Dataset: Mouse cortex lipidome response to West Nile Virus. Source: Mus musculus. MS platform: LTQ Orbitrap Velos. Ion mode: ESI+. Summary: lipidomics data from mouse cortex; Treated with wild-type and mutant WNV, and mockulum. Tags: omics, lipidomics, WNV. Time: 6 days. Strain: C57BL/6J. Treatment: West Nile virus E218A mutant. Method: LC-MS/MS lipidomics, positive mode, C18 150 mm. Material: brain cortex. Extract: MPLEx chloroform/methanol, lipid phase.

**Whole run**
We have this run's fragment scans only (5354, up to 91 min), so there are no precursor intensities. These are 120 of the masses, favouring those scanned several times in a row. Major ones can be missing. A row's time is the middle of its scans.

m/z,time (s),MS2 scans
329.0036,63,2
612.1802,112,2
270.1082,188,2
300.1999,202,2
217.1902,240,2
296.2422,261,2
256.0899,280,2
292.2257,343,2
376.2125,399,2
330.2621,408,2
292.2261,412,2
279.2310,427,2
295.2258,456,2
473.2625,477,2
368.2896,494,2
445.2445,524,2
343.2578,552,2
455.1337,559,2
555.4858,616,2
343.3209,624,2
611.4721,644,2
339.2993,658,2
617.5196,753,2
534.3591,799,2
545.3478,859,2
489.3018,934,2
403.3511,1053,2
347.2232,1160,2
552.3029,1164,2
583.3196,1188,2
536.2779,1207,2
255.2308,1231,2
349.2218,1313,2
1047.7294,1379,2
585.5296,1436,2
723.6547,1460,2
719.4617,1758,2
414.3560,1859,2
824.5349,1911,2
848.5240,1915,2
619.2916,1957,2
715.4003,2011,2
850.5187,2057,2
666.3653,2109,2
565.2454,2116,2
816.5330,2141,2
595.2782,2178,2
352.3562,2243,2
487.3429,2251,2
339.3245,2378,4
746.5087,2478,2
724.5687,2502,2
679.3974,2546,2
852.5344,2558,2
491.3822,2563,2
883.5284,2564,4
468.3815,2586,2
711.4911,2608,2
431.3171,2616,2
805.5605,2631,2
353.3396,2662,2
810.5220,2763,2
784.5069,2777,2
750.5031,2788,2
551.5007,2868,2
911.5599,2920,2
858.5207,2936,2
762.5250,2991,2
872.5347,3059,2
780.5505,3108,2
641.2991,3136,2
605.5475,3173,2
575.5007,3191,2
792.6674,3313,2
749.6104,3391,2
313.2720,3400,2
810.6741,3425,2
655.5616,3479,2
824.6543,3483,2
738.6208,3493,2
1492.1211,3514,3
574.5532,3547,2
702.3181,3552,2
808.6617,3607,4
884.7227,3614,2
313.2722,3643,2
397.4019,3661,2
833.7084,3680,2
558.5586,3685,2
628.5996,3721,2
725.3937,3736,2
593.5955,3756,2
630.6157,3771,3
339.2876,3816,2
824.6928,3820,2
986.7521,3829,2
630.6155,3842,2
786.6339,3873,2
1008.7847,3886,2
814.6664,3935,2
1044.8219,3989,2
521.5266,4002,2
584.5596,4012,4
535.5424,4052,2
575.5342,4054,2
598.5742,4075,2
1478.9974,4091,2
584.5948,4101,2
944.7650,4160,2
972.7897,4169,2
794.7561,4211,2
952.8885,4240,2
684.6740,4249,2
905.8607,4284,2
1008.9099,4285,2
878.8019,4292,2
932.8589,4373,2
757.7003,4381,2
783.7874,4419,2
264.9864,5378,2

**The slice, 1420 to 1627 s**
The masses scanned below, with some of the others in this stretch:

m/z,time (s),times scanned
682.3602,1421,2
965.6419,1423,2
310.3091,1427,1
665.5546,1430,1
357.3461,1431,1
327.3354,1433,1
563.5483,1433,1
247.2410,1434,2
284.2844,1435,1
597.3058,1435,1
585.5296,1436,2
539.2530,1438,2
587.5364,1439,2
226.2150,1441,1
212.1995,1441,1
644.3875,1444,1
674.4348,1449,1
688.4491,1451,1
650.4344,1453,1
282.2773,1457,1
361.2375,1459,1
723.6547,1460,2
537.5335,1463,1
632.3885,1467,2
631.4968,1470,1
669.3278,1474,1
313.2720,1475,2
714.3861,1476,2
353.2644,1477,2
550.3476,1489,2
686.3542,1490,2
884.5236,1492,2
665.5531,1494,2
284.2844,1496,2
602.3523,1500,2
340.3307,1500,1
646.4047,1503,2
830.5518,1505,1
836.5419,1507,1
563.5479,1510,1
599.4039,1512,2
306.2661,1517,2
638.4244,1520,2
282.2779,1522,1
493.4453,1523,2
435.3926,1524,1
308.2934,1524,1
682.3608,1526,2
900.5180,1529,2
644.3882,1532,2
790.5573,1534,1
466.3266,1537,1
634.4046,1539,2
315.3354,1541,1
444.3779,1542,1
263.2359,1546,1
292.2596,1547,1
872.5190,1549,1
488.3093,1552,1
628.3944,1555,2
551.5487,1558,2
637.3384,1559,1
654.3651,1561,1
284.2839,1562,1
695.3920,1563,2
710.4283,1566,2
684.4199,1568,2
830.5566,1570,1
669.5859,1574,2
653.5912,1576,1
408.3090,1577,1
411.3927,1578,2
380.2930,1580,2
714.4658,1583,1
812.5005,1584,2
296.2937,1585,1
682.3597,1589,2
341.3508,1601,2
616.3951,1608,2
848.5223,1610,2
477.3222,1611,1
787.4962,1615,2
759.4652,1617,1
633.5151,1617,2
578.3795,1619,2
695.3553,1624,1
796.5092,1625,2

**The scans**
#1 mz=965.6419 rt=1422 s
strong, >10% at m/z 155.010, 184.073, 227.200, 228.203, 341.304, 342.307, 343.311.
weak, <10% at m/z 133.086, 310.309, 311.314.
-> Tentative composition C46H97N2O14P2+. What was isolated is the M+2 isotope of that ion.

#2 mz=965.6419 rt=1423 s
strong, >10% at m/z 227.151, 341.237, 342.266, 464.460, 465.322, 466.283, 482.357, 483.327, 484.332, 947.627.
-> Tentative composition C46H97N2O14P2+. What was isolated is the M+2 isotope of that ion.

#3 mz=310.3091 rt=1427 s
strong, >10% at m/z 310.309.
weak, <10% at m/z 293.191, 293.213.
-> Ion formula C20H40NO+; adduct and structure open. A better scan would help confirm this.

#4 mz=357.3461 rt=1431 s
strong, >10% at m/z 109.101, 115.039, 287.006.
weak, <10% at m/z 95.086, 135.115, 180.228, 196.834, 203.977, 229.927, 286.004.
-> Fragments with one fitting formula: 115.039 C5H7O3+, 109.101 C8H13+, 95.086 C7H11+.

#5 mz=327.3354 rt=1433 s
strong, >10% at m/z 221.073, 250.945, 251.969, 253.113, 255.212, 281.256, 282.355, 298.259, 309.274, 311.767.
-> Tentative composition C20H43N2O+. A better scan would help confirm this. Much of the strong signal is not assigned to this ion.

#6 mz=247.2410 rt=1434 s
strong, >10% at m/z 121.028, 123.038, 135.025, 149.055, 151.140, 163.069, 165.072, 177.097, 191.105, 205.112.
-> Ion formula C18H31+; adduct and structure open. A better scan would help confirm this. Much of the strong signal is not assigned to this ion.

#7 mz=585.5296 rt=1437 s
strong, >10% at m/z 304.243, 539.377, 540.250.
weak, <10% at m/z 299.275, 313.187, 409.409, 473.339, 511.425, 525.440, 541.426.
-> Ion formula C36H70N2NaO2+; adduct and structure open. Another ion of the same compound would help confirm this. Much of the strong signal is not assigned to this ion.

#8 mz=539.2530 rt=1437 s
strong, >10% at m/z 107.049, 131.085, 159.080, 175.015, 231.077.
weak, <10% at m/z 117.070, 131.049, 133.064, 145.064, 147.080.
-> Tentative formulas, best first: C31H40O6P+ 0.49. Fragments with one fitting formula: 131.085 C10H11+, 107.049 C7H7O+.

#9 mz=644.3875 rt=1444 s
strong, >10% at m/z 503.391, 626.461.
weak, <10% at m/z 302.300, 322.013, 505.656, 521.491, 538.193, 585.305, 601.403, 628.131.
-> Tentative composition C33H59NO9P+. A better scan would help confirm this.

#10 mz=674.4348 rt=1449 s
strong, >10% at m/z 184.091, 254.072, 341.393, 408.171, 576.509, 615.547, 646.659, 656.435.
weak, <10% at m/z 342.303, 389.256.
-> Tentative composition C37H60N3O8+.

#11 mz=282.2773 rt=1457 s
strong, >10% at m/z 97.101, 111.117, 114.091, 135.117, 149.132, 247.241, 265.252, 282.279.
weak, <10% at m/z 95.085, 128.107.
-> A weak lead: FA 18:1 amide, C18H35NO, [M+H]+.
Fragment ions: 95.085 = C7H11+; 97.101 = C7H13+; 111.117 = C8H15+; 114.091 = C6H12NO+; 128.107 = C7H14NO+; 135.117 = C10H15+; 149.132 = C11H17+; 247.241 = C18H31+; 265.252 = C18H33O+; 282.279 = precursor

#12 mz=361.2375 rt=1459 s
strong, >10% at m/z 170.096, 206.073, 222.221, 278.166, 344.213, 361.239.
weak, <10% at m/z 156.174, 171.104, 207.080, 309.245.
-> Tentative formulas, best first: C22H34ClN2+ 0.47. Fragments with one fitting formula: 170.096 C12H12N+, 156.174 C10H22N+.

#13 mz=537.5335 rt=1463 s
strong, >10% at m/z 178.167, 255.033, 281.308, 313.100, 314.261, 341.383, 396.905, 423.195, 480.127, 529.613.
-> Reads as siloxane background ion. A better scan would help confirm this.

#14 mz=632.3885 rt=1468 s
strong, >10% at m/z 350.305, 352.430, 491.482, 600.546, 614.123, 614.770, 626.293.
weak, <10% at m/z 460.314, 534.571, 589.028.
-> Ion formula C32H59NO9P+; adduct and structure open. A better scan would help confirm this.

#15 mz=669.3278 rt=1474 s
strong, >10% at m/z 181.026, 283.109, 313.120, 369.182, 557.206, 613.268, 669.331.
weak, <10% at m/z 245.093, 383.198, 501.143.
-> Tentative formulas, best first: C34H55O9P2+ 0.15. Mass differences fit C4H8 to 613.268.

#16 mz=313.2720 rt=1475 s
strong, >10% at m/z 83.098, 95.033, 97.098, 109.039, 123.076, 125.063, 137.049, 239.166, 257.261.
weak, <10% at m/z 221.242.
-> Ion formula C19H37O3+; adduct and structure open. A better scan would help confirm this.

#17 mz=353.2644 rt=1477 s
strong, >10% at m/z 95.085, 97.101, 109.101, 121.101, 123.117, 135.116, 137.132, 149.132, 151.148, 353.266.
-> Fragments with one fitting formula: 151.148 C11H19+, 149.132 C11H17+, 137.132 C10H17+, 135.116 C10H15+, 123.117 C9H15+, 121.101 C9H13+, 109.101 C8H13+, 97.101 C7H13+, 95.085 C7H11+.

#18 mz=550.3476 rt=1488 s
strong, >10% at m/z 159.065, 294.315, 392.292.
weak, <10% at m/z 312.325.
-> Tentatively CCCCCCCCCCCCC=COCC(COP(=O)(O)OCCNC(=O)CCCCC)OC(C)=O or a related isomer (C27H52NO8P, [M+H]+). Likely class: Glycerophospholipids.
Fragment ions: 159.065 = C7H11O4+; 294.315 = C20H40N+; 392.292 = C20H43NO4P+

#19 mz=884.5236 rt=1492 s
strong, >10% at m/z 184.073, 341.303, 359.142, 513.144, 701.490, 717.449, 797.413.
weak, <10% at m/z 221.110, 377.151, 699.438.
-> Tentative composition C46H79NO13P+.
Fragment ions: 184.073 = C5H15NO4P+; 341.303 = C21H41O3+; 359.142 = C27H19O+; 377.151 = C20H26O5P+; 701.490 = C42H70O6P+; 717.449 = C41H66O8P+

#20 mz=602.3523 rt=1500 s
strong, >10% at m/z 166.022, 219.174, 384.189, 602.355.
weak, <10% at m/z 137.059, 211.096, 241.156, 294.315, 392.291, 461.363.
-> Likely Cn1c(=O)n(Cc2cc(C(C)(C)C)c(O)c(C(C)(C)C)c2)c(=O)n(Cc2cc(C(C)(C)C)c(O)c(C(C)(C)C)c2)c1=O (C34H49N3O5, [M+Na]+). Likely class: Benzene and substituted derivatives.
Fragment ions: 137.059 = C8H9O2+; 166.022 = C4H5N3NaO3+; 211.096 = C11H15O4+; 219.174 = C15H23O+; 241.156 = C15H22NaO+; 384.189 = C19H27N3NaO4+; 602.355 = precursor
Structure candidates for C34H49N3O5 [M+Na]+, most likely first: Cn1c(=O)n(Cc2cc(C(C)(C)C)c(O)c(C(C)(C)C)c2)c(=O)n(Cc2cc(C(C)(C)C)c(O)c(C(C)(C)C)c2)c1=O 77%; not listed 23%

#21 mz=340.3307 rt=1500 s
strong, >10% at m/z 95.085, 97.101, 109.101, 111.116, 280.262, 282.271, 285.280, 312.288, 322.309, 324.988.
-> Fragments with one fitting formula: 111.116 C8H15+, 109.101 C8H13+, 97.101 C7H13+, 95.085 C7H11+.

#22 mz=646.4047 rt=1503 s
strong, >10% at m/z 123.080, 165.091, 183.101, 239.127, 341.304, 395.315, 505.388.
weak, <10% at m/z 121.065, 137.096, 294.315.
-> Tentative composition C33H61NO9P+.
Fragment ions: 121.065 = C8H9O+; 123.080 = C8H11O+; 137.096 = C9H13O+; 165.091 = C10H13O2+; 183.101 = C10H15O3+; 239.127 = C13H19O4+; 294.315 = C20H40N+; 341.304 = C21H41O3+; 395.315 = C24H43O4+; 505.388 = C31H53O5+

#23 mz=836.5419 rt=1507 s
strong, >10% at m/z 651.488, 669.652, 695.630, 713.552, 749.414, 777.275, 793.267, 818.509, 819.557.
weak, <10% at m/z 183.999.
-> Ion formula C46H79NO10P+; adduct and structure open. A better scan would help confirm this.

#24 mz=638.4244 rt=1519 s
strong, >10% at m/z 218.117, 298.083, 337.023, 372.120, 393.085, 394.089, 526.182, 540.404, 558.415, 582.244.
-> Not annotated.

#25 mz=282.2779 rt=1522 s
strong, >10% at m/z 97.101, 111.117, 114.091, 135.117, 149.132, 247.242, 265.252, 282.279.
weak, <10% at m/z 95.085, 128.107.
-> A weak lead: FA 18:1 amide, C18H35NO, [M+H]+.
Fragment ions: 95.085 = C7H11+; 97.101 = C7H13+; 111.117 = C8H15+; 114.091 = C6H12NO+; 128.107 = C7H14NO+; 135.117 = C10H15+; 149.132 = C11H17+; 247.242 = C18H31+; 265.252 = C18H33O+; 282.279 = precursor

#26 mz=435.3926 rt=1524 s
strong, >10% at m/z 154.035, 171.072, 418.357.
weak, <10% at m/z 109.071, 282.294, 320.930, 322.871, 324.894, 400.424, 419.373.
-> Tentative composition C27H51N2O2+. A better scan would help confirm this. Much of the strong signal is not assigned to this ion.

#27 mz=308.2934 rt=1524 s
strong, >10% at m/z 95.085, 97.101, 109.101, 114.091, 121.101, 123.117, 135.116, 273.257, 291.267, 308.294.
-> Probably FA 20:2 amide, C20H37NO, as [M+H]+.
Fragment ions: 95.085 = C7H11+; 97.101 = C7H13+; 109.101 = C8H13+; 114.091 = C6H12NO+; 121.101 = C9H13+; 123.117 = C9H15+; 135.116 = C10H15+; 273.257 = C20H33+; 291.267 = C20H35O+; 308.294 = precursor

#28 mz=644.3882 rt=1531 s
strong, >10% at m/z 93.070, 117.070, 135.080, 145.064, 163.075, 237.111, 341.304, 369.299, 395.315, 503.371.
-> Tentative composition C33H59NO9P+. Likely class: Glycerophospholipids.
Fragment ions: 93.070 = C7H9+; 117.070 = C9H9+; 135.080 = C9H11O+; 145.064 = C10H9O+; 163.075 = C10H11O2+; 237.111 = C13H17O4+; 341.304 = C21H41O3+; 369.299 = C22H41O4+; 395.315 = C24H43O4+; 503.371 = C31H51O5+

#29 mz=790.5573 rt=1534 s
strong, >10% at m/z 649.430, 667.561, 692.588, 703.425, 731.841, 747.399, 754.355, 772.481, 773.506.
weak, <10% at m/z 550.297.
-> Tentative composition C42H81NO10P+. A better scan would help confirm this.

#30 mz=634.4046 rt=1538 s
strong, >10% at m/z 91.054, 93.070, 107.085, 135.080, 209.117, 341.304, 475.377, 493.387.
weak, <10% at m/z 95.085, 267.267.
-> Ion formula C32H61NO9P+; adduct and structure open. Likely class: Glycerophospholipids.
Fragment ions: 91.054 = C7H7+; 93.070 = C7H9+; 95.085 = C7H11+; 107.085 = C8H11+; 135.080 = C9H11O+; 209.117 = C12H17O3+; 267.267 = C18H35O+; 341.304 = C21H41O3+; 475.377 = C30H51O4+; 493.387 = C30H53O5+

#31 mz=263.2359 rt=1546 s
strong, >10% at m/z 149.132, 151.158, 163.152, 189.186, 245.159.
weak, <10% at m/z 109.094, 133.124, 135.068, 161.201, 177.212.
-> Ion formula C18H31O+; adduct and structure open. A better scan would help confirm this. Much of the strong signal is not assigned to this ion.

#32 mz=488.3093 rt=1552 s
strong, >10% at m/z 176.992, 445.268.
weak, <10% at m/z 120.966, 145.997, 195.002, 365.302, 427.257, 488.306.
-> Probably LPE O-18:1, C23H48NO6P, as [M+Na]+.
Fragment ions: 176.992 = C3H7NaO5P+; 427.257 = C21H41NaO5P+; 445.268 = C21H43NaO6P+; 488.306 = precursor

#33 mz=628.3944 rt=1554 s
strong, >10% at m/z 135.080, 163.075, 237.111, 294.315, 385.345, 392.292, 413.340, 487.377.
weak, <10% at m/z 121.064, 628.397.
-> Fragments are those of a phosphatidylethanolamine. Mass fits PE 28:4, C33H58NO8P, as [M+H]+.
Fragment ions: 121.064 = C8H9O+; 135.080 = C9H11O+; 163.075 = C10H11O2+; 237.111 = C13H17O4+; 294.315 = C20H40N+; 385.345 = C27H45O+; 392.292 = C20H43NO4P+; 413.340 = C28H45O2+; 487.377 = C31H51O4+; 628.397 = precursor

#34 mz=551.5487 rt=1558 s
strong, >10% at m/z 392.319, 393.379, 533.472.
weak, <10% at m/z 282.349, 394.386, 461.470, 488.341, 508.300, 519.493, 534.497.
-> Tentative composition C35H71N2O2+. A better scan would help confirm this. Much of the strong signal is not assigned to this ion.

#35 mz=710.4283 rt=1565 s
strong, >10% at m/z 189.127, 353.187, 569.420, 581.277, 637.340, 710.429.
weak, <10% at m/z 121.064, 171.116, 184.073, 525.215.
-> Fragments with one fitting formula: 171.116 C13H15+, 121.064 C8H9O+.

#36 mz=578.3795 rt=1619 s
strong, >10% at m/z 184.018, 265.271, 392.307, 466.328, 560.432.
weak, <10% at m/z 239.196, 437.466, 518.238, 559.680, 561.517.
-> C29H57NO8P+; most likely C29H56NO8P as [M+H]+. No structure assigned. A better scan would help confirm this.
Fragment ions: 392.307 = C28H40O+•; 466.328 = C23H49NO6P+

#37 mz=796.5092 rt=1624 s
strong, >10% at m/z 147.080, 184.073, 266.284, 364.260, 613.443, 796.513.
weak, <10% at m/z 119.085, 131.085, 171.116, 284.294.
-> Ion formula C43H75NO10P+; adduct and structure open. Likely class: Glycerophospholipids.
Fragment ions: 119.085 = C9H11+; 131.085 = C10H11+; 147.080 = C10H11O+; 171.116 = C13H15+; 184.073 = C5H15NO4P+; 266.284 = C18H36N+; 284.294 = C18H38NO+; 364.260 = C18H39NO4P+; 796.513 = precursor

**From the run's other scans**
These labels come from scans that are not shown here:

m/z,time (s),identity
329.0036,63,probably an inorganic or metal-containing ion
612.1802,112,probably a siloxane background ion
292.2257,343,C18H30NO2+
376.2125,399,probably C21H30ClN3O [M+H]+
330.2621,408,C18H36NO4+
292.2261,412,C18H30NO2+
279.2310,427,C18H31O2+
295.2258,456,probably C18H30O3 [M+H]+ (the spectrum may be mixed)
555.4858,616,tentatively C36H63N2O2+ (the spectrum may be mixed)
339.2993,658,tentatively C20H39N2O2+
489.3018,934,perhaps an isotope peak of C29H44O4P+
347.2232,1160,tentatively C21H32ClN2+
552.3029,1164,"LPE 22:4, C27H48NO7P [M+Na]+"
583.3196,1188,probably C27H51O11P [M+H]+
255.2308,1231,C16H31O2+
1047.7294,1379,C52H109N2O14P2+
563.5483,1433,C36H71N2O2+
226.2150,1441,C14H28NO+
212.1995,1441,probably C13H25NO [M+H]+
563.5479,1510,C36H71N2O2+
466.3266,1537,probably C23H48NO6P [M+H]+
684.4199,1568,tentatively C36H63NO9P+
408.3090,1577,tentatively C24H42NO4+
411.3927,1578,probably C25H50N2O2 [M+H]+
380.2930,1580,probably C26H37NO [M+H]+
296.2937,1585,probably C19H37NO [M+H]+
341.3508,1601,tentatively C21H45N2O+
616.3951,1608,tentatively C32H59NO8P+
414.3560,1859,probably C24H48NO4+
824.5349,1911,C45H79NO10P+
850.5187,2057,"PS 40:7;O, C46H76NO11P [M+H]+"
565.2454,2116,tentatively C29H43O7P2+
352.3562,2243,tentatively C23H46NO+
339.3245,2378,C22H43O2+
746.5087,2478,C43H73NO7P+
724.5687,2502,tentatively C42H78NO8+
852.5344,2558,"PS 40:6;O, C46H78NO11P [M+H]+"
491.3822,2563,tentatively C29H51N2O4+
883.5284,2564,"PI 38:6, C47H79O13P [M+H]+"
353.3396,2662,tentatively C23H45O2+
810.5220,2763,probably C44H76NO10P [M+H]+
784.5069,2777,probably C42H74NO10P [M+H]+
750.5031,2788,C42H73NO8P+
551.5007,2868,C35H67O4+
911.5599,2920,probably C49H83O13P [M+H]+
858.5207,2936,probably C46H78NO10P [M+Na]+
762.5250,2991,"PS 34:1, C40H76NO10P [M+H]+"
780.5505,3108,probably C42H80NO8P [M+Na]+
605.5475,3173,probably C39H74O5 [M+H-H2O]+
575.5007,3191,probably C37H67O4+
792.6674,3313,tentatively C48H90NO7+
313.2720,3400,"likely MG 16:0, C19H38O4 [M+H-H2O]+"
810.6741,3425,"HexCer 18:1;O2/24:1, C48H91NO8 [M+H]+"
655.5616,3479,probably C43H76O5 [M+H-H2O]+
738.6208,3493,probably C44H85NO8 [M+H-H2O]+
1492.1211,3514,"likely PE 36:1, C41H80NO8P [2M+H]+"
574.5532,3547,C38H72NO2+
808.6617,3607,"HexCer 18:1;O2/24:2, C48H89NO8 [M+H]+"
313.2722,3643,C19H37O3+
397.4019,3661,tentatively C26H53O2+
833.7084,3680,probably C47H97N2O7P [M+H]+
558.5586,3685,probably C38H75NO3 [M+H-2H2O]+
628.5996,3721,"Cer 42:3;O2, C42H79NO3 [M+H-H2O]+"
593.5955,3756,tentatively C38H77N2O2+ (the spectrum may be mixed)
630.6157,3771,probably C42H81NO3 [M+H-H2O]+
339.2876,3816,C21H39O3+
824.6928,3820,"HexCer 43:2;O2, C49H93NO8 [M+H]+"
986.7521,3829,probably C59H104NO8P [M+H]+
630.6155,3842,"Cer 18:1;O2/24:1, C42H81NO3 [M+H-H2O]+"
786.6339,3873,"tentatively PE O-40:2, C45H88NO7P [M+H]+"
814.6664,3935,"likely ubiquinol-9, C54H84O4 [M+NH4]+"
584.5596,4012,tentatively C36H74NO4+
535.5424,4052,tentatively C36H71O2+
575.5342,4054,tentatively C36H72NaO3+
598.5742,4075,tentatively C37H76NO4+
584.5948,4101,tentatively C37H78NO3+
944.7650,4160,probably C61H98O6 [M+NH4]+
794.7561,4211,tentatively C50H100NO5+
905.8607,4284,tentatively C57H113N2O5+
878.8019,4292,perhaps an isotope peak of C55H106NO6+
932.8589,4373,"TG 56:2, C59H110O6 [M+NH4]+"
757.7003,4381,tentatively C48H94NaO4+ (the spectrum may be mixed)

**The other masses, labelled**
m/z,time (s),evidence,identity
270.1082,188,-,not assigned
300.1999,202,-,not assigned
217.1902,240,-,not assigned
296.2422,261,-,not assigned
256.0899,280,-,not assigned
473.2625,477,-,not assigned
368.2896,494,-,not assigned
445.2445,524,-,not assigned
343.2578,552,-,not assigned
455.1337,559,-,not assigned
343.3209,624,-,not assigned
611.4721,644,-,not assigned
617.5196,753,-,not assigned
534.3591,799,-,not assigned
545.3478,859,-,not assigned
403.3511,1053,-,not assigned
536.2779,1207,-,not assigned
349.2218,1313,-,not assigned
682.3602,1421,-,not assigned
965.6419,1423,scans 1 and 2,perhaps an isotope peak of C46H97N2O14P2+
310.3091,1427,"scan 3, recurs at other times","probably C20H40NO+ (perhaps background, or a peak's tail)"
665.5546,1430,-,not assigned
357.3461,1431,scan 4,not assigned
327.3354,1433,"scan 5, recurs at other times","tentatively C20H43N2O+ (the spectrum may be mixed) (perhaps background, or a peak's tail)"
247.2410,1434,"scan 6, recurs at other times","probably C18H31+ (the spectrum may be mixed) (perhaps background, or a peak's tail)"
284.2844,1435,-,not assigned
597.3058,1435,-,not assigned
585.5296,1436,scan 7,probably C36H70N2NaO2+ (the spectrum may be mixed)
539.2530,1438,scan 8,not assigned
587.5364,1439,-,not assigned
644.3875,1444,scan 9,tentatively C33H59NO9P+
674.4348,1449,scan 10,tentatively C37H60N3O8+
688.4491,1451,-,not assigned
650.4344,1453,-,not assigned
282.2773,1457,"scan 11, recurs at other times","tentatively FA 18:1 amide, C18H35NO [M+H]+, usually a lab contaminant (perhaps background, or a peak's tail)"
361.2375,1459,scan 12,not assigned
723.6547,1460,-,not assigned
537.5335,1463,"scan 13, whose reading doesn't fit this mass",not assigned
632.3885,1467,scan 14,probably C32H59NO9P+
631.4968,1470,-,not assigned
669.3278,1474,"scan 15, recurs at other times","not assigned (perhaps background, or a peak's tail)"
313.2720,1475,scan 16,probably C19H37O3+
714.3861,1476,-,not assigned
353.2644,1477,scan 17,not assigned
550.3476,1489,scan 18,"tentatively CCCCCCCCCCCCC=COCC(COP(=O)(O)OCCNC(=O)CCCCC)OC(C)=O or an isomer, C27H52NO8P [M+H]+"
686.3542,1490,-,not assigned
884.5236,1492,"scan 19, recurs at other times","tentatively C46H79NO13P+ (perhaps background, or a peak's tail)"
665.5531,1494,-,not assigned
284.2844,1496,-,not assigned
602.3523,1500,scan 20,"likely Cn1c(=O)n(Cc2cc(C(C)(C)C)c(O)c(C(C)(C)C)c2)c(=O)n(Cc2cc(C(C)(C)C)c(O)c(C(C)(C)C)c2)c1=O, C34H49N3O5 [M+Na]+, usually a lab contaminant"
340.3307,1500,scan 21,not assigned
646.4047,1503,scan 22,tentatively C33H61NO9P+
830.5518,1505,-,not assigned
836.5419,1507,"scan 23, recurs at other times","probably C46H79NO10P+ (perhaps background, or a peak's tail)"
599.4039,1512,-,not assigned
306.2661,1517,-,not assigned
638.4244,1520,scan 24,not assigned
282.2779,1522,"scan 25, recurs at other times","tentatively FA 18:1 amide, C18H35NO [M+H]+, usually a lab contaminant (perhaps background, or a peak's tail)"
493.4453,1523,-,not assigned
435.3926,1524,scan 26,tentatively C27H51N2O2+ (the spectrum may be mixed)
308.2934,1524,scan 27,"likely FA 20:2 amide, C20H37NO [M+H]+"
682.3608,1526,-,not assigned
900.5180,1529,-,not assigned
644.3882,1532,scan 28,tentatively C33H59NO9P+
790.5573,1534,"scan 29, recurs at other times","tentatively C42H81NO10P+ (perhaps background, or a peak's tail)"
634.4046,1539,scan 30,C32H61NO9P+
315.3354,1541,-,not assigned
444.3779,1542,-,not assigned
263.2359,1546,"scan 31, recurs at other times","probably C18H31O+ (the spectrum may be mixed) (perhaps background, or a peak's tail)"
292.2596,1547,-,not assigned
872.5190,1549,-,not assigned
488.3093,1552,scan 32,"likely LPE O-18:1, C23H48NO6P [M+Na]+"
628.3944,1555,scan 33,"PE 28:4, C33H58NO8P [M+H]+"
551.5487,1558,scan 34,tentatively C35H71N2O2+ (the spectrum may be mixed)
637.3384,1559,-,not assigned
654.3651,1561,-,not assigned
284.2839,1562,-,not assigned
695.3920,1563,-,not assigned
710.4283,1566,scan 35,not assigned
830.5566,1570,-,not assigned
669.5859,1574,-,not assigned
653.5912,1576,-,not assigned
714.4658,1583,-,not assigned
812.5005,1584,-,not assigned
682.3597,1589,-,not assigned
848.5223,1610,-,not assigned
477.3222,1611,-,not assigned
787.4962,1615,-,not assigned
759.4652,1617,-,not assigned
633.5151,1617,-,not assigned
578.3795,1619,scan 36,probably C29H56NO8P [M+H]+
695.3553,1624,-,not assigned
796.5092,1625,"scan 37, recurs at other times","C43H75NO10P+ (perhaps background, or a peak's tail)"
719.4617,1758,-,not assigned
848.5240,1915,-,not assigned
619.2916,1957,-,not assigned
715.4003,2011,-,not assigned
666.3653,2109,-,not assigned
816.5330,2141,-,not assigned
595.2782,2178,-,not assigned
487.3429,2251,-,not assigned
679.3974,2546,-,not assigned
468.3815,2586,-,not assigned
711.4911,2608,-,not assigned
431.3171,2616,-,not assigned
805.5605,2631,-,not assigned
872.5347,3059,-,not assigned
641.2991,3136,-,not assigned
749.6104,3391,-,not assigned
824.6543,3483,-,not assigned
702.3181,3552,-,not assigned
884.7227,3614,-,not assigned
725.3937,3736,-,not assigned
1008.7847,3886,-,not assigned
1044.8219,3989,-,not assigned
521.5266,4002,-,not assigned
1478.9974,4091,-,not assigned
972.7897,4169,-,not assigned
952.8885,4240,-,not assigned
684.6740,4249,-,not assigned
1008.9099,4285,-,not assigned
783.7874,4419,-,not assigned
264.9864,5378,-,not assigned